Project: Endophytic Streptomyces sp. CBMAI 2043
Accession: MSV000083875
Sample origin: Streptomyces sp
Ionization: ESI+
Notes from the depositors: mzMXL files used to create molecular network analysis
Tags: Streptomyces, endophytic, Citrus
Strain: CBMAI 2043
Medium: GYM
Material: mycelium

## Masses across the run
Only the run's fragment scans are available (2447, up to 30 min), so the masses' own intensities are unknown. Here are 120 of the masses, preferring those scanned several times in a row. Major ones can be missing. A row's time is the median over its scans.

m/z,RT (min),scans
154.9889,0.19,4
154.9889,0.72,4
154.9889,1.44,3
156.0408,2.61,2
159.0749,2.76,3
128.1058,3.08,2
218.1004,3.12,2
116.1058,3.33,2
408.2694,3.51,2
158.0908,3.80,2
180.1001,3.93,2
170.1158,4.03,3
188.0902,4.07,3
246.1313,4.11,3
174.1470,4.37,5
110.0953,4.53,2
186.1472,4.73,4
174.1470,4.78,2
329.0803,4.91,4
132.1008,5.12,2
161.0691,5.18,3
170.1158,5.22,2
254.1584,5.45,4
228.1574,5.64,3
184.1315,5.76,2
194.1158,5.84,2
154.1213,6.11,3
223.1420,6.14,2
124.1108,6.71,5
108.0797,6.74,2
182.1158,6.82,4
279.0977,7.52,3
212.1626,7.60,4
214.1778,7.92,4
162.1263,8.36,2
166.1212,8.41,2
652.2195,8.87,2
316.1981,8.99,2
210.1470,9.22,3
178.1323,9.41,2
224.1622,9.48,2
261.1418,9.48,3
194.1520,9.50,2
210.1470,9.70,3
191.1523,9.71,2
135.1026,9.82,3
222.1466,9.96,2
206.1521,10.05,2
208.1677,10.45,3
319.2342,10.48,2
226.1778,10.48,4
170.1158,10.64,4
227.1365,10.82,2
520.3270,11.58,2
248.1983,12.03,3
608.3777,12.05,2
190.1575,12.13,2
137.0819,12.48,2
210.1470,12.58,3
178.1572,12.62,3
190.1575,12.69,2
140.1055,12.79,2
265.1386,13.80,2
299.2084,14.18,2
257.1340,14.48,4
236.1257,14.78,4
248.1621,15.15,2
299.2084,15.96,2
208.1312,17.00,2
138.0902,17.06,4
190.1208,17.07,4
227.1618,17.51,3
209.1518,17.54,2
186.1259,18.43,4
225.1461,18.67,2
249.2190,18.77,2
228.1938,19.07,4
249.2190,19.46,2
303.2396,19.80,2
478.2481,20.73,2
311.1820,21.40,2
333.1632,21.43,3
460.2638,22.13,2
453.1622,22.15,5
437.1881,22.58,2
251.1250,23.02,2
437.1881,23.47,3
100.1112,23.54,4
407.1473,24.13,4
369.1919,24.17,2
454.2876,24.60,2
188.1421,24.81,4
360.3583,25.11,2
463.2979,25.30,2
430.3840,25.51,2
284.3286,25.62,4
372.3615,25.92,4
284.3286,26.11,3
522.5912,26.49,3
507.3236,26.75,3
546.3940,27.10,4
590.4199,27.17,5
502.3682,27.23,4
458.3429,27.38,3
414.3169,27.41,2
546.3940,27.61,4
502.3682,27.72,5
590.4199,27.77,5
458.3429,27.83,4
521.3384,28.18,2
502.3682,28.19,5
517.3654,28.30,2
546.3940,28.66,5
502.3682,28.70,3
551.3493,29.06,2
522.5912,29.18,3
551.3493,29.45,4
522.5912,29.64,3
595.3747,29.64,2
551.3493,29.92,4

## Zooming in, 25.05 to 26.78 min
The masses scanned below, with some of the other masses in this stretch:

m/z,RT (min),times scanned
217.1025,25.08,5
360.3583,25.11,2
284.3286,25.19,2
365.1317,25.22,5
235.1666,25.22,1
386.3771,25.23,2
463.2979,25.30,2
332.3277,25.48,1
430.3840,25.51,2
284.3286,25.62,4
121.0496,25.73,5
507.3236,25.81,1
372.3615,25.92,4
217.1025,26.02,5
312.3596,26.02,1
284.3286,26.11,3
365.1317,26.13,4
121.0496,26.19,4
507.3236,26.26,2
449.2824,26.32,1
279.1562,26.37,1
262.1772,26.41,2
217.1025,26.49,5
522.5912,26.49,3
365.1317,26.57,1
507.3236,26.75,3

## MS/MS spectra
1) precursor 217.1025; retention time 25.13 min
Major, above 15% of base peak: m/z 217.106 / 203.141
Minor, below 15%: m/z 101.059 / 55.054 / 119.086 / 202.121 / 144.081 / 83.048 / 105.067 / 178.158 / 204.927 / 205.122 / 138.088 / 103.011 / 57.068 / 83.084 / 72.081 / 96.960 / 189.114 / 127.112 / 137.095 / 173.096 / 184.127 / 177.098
Ion formula probably C8H18NaO5+. This spectrum alone may not be enough to confirm it.

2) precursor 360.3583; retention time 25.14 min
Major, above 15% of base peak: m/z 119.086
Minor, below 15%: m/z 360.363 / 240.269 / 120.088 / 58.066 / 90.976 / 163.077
[M]+ of C25H46N; a weak lead is (4-ethylphenyl)methyl-dimethyl-tetradecylazanium, CCCCCCCCCCCCCC[N+](C)(C)Cc1ccc(CC)cc1 or something close to it. Class: Benzene and substituted derivatives.
Annotated peaks: 360.363 C25H46N+ (precursor); 240.269 C16H34N+; 119.086 C9H11+

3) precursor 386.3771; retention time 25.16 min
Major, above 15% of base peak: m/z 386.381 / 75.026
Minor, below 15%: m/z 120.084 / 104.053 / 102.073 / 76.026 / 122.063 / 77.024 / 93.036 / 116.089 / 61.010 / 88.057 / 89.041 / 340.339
Tentative formulas, best first: C24H52NS+, score 0.09. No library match.

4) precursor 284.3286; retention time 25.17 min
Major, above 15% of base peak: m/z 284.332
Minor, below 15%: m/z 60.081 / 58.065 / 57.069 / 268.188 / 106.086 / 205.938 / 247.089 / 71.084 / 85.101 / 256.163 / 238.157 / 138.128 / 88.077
Likely formula C19H42N ([M]+, ion C19H42N+). Class: Organonitrogen compounds.
Candidates for C19H42N [M]+, with the chance of each: 17% cetrimonium, CCCCCCCCCCCCCCCC[N+](C)(C)C; 83% none of these
Annotated peaks: 284.332 C19H42N+ (precursor); 85.101 C6H13+; 60.081 C3H10N+; 58.065 C3H8N+; 57.069 C4H9+

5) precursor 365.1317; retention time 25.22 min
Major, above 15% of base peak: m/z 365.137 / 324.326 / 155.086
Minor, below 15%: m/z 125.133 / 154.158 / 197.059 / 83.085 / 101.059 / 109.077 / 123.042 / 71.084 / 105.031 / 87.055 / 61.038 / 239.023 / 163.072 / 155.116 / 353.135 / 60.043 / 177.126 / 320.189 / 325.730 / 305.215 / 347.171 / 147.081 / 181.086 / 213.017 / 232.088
Ion formula probably C20H22NaO5+. This scan alone may not settle the call.
Annotated peaks: 365.137 C20H22NaO5+ (precursor); 197.059 C13H9O2+; 155.086 C12H11+; 125.133 C9H17+; 123.042 C5H8NaO2+; 105.031 C5H6NaO+; 101.059 C5H9O2+; 83.085 C6H11+

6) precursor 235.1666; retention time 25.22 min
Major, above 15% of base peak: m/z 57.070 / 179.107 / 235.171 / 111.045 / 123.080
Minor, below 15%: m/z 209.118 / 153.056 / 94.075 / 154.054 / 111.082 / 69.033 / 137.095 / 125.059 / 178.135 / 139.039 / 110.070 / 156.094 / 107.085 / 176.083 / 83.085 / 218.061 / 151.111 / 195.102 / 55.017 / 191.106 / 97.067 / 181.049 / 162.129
Likely formula C15H22O2 ([M+H]+, ion C15H23O2+).
Annotated peaks: 235.171 C15H23O2+ (precursor); 179.107 C11H15O2+ loss of C4H8; 137.095 C9H13O+ loss of C6H10O; 125.059 C7H9O2+; 123.080 C8H11O+; 111.045 C6H7O2+; 107.085 C8H11+; 69.033 C4H5O+; 57.070 C4H9+

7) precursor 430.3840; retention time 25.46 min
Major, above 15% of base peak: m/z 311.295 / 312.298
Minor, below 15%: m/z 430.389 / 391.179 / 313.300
[M]+ of C25H52NO4; a weak lead is bis(2-hydroxyethyl)-methyl-(2-octadecanoyloxyethyl)azanium, CCCCCCCCCCCCCCCCCC(=O)OCC[N+](C)(CCO)CCO or something close to it.
Annotated peaks: 430.389 C25H52NO4+ (precursor); 311.295 C20H39O2+

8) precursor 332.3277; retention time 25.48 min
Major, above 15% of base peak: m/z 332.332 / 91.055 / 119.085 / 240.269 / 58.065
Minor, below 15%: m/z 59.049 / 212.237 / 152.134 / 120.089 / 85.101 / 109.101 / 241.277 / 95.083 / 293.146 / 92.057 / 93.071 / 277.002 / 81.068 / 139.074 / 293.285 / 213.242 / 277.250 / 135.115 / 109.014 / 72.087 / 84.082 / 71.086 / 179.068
Composition C23H42N+; not identified further. Class: Benzene and substituted derivatives.
Annotated peaks: 332.332 C23H42N+ (precursor); 240.269 C16H34N+ loss of C7H8; 212.237 C14H30N+; 119.085 C9H11+; 109.101 C8H13+; 91.055 C7H7+; 85.101 C6H13+; 58.065 C3H8N+

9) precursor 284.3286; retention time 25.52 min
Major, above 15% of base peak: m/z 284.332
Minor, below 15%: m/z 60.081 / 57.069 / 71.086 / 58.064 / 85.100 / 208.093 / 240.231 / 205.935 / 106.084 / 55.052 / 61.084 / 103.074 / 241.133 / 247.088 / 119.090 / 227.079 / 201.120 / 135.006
Likely cetrimonium, CCCCCCCCCCCCCCCC[N+](C)(C)C or a close isomer (C19H42N, [M]+). This scan alone may not settle the call.
Annotated peaks: 284.332 C19H42N+ (precursor); 71.086 C5H11+; 60.081 C3H10N+; 58.064 C3H8N+

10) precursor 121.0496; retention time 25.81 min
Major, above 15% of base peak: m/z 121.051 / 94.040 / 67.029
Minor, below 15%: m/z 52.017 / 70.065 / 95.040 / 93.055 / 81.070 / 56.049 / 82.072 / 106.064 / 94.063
[M+H]+ of C5H4N4, probably Purine, c1ncc2nc[nH]c2n1. This scan alone may not settle the call.
Candidates for C5H4N4 [M+H]+, with the chance of each: 80% Purine, c1ncc2nc[nH]c2n1; 20% none of these
Annotated peaks: 121.051 C5H5N4+ (precursor); 94.040 C4H4N3+ loss of HCN; 67.029 C3H3N2+ loss of C2H2N2

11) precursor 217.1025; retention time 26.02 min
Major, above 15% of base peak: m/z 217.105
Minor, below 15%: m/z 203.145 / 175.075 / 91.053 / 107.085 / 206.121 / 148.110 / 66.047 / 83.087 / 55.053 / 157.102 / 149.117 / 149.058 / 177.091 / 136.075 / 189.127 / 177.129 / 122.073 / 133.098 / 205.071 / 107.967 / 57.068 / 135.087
Fragments with one fitting formula: 107.085 C8H11+. No formula scored well. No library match.

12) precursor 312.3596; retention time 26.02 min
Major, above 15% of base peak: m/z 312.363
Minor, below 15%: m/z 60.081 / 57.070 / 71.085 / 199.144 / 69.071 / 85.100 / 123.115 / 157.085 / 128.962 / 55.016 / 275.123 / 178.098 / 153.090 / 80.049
Composition C21H46N+; not identified further. Class: Organonitrogen compounds. This scan alone may not settle the call.
Annotated peaks: 312.363 C21H46N+ (precursor); 71.085 C5H11+; 60.081 C3H10N+; 57.070 C4H9+

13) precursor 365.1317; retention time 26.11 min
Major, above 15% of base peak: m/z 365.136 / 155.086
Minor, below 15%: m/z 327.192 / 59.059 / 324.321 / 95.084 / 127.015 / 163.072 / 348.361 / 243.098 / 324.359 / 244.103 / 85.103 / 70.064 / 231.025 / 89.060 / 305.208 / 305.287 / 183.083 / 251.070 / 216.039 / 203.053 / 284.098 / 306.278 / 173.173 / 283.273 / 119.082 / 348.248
Fragments with one fitting formula: 155.086 C12H11+, 89.060 C4H9O2+. Tentative formulas, best first: C17H21N2O7+, score 0.26. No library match.

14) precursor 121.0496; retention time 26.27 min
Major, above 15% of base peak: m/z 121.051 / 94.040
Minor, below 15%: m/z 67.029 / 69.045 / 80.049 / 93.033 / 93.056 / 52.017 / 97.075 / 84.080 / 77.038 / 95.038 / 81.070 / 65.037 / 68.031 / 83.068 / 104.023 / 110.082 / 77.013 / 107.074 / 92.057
Tentatively Purine, c1ncc2nc[nH]c2n1 (C5H4N4, [M+H]+). This scan alone may not settle the call.
Candidates for C5H4N4 [M+H]+, with the chance of each: 66% Purine, c1ncc2nc[nH]c2n1; 3% 2,4,7,8-tetrazabicyclo[4.2.1]nona-1(8),2,4,6(9)-tetraene, C1=NC=Nc2cc1[nH]n2; 31% none of these
Annotated peaks: 121.051 C5H5N4+ (precursor); 94.040 C4H4N3+ loss of HCN; 77.013 C4HN2+ loss of CH4N2; 67.029 C3H3N2+ loss of C2H2N2

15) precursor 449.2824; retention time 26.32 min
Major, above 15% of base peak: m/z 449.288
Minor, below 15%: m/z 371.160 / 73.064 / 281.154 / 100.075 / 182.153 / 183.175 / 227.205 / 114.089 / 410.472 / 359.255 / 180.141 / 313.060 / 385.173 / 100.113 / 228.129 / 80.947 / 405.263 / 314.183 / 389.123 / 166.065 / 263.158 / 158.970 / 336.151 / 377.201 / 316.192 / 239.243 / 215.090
Fragments with one fitting formula: 100.113 C6H14N+. No formula scored well. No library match.

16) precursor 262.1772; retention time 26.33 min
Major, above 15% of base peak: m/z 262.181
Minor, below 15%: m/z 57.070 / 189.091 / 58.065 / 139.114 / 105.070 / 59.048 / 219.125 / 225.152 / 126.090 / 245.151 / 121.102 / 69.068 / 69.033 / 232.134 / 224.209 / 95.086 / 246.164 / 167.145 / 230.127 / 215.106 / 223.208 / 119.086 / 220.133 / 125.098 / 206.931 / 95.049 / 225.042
Composition C16H24NO2+; not identified further.
Annotated peaks: 262.181 C16H24NO2+ (precursor); 232.134 C14H18NO2+ loss of C2H6; 225.152 C16H19N+•; 220.133 C13H18NO2+ loss of C3H6; 219.125 C13H17NO2+•; 189.091 C12H13O2+ loss of C4H11N; 121.102 C9H13+; 119.086 C9H11+; 105.070 C8H9+; 95.086 C7H11+; 95.049 C6H7O+; 69.033 C4H5O+; 59.048 C3H7O+; 58.065 C3H8N+; 57.070 C4H9+

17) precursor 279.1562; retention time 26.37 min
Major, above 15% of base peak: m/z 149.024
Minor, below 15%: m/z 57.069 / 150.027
[M+H]+ of C16H22O4; a weak lead is Dibutyl phthalate, CCCCOC(=O)c1ccccc1C(=O)OCCCC or something close to it. Class: Benzene and substituted derivatives.
Annotated peaks: 149.024 C8H5O3+; 57.069 C4H9+

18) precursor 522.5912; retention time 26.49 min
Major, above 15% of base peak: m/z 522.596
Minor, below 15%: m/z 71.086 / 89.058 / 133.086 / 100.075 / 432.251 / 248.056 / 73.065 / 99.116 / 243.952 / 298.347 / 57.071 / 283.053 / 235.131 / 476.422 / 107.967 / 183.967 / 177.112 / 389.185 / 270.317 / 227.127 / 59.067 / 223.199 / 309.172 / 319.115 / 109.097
Ion formula probably C36H76N+.

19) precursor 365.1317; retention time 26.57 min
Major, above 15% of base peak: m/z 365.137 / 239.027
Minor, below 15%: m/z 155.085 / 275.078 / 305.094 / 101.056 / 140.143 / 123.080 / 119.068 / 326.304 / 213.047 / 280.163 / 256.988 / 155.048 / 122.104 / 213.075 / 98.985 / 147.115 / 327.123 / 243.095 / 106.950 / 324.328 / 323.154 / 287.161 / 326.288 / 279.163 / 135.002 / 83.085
Fragments with one fitting formula: 155.085 C12H11+, 140.143 C9H18N+, 83.085 C6H11+. No formula scored well. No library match.

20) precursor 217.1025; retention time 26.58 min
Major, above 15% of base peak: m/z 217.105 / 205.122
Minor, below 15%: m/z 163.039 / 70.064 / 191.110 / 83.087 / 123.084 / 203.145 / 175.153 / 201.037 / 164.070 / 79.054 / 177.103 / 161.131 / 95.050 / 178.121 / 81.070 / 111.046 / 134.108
Fragments with one fitting formula: 95.050 C6H7O+, 81.070 C6H9+, 79.054 C6H7+. No formula scored well. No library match.

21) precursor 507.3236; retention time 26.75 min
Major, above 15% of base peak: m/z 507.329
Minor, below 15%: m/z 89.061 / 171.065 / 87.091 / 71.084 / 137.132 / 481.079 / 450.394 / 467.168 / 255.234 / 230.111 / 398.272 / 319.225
Ion formula probably C27H48NaO7+. Another ion of the same compound would help confirm this.

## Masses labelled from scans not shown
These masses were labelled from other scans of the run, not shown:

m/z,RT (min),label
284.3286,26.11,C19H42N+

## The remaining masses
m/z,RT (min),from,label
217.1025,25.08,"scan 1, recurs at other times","tentatively C8H18NaO5+ (perhaps background, or a peak's tail)"
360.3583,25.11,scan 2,"tentatively (4-ethylphenyl)methyl-dimethyl-tetradecylazanium or an isomer, C25H46N [M]+, usually a lab contaminant"
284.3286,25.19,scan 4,probably C19H42N [M]+
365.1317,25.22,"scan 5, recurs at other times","tentatively C20H22NaO5+ (perhaps background, or a peak's tail)"
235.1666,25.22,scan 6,probably C15H22O2 [M+H]+
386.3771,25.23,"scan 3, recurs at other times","unlabelled (perhaps background, or a peak's tail)"
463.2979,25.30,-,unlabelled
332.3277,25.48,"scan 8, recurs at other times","C23H42N+ (perhaps background, or a peak's tail)"
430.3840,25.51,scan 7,"tentatively bis(2-hydroxyethyl)-methyl-(2-octadecanoyloxyethyl)azanium or an isomer, C25H52NO4 [M]+, usually a lab contaminant"
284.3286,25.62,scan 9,"likely cetrimonium or an isomer, C19H42N [M]+, usually a lab contaminant"
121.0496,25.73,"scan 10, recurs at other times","likely Purine, C5H4N4 [M+H]+ (perhaps background, or a peak's tail)"
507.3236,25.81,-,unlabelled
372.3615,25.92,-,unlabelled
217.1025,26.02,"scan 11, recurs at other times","unlabelled (perhaps background, or a peak's tail)"
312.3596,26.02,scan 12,probably C21H46N+
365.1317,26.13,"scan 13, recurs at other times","unlabelled (perhaps background, or a peak's tail)"
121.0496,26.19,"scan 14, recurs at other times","tentatively Purine, C5H4N4 [M+H]+ (perhaps background, or a peak's tail)"
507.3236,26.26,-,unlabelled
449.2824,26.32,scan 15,unlabelled
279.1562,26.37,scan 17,"tentatively Dibutyl phthalate or an isomer, C16H22O4 [M+H]+, usually a lab contaminant"
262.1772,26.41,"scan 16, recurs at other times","C16H24NO2+ (perhaps background, or a peak's tail)"
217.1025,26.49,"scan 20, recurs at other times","unlabelled (perhaps background, or a peak's tail)"
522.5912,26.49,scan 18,tentatively C36H76N+
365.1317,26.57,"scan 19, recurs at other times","unlabelled (perhaps background, or a peak's tail)"
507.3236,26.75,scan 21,tentatively C27H48NaO7+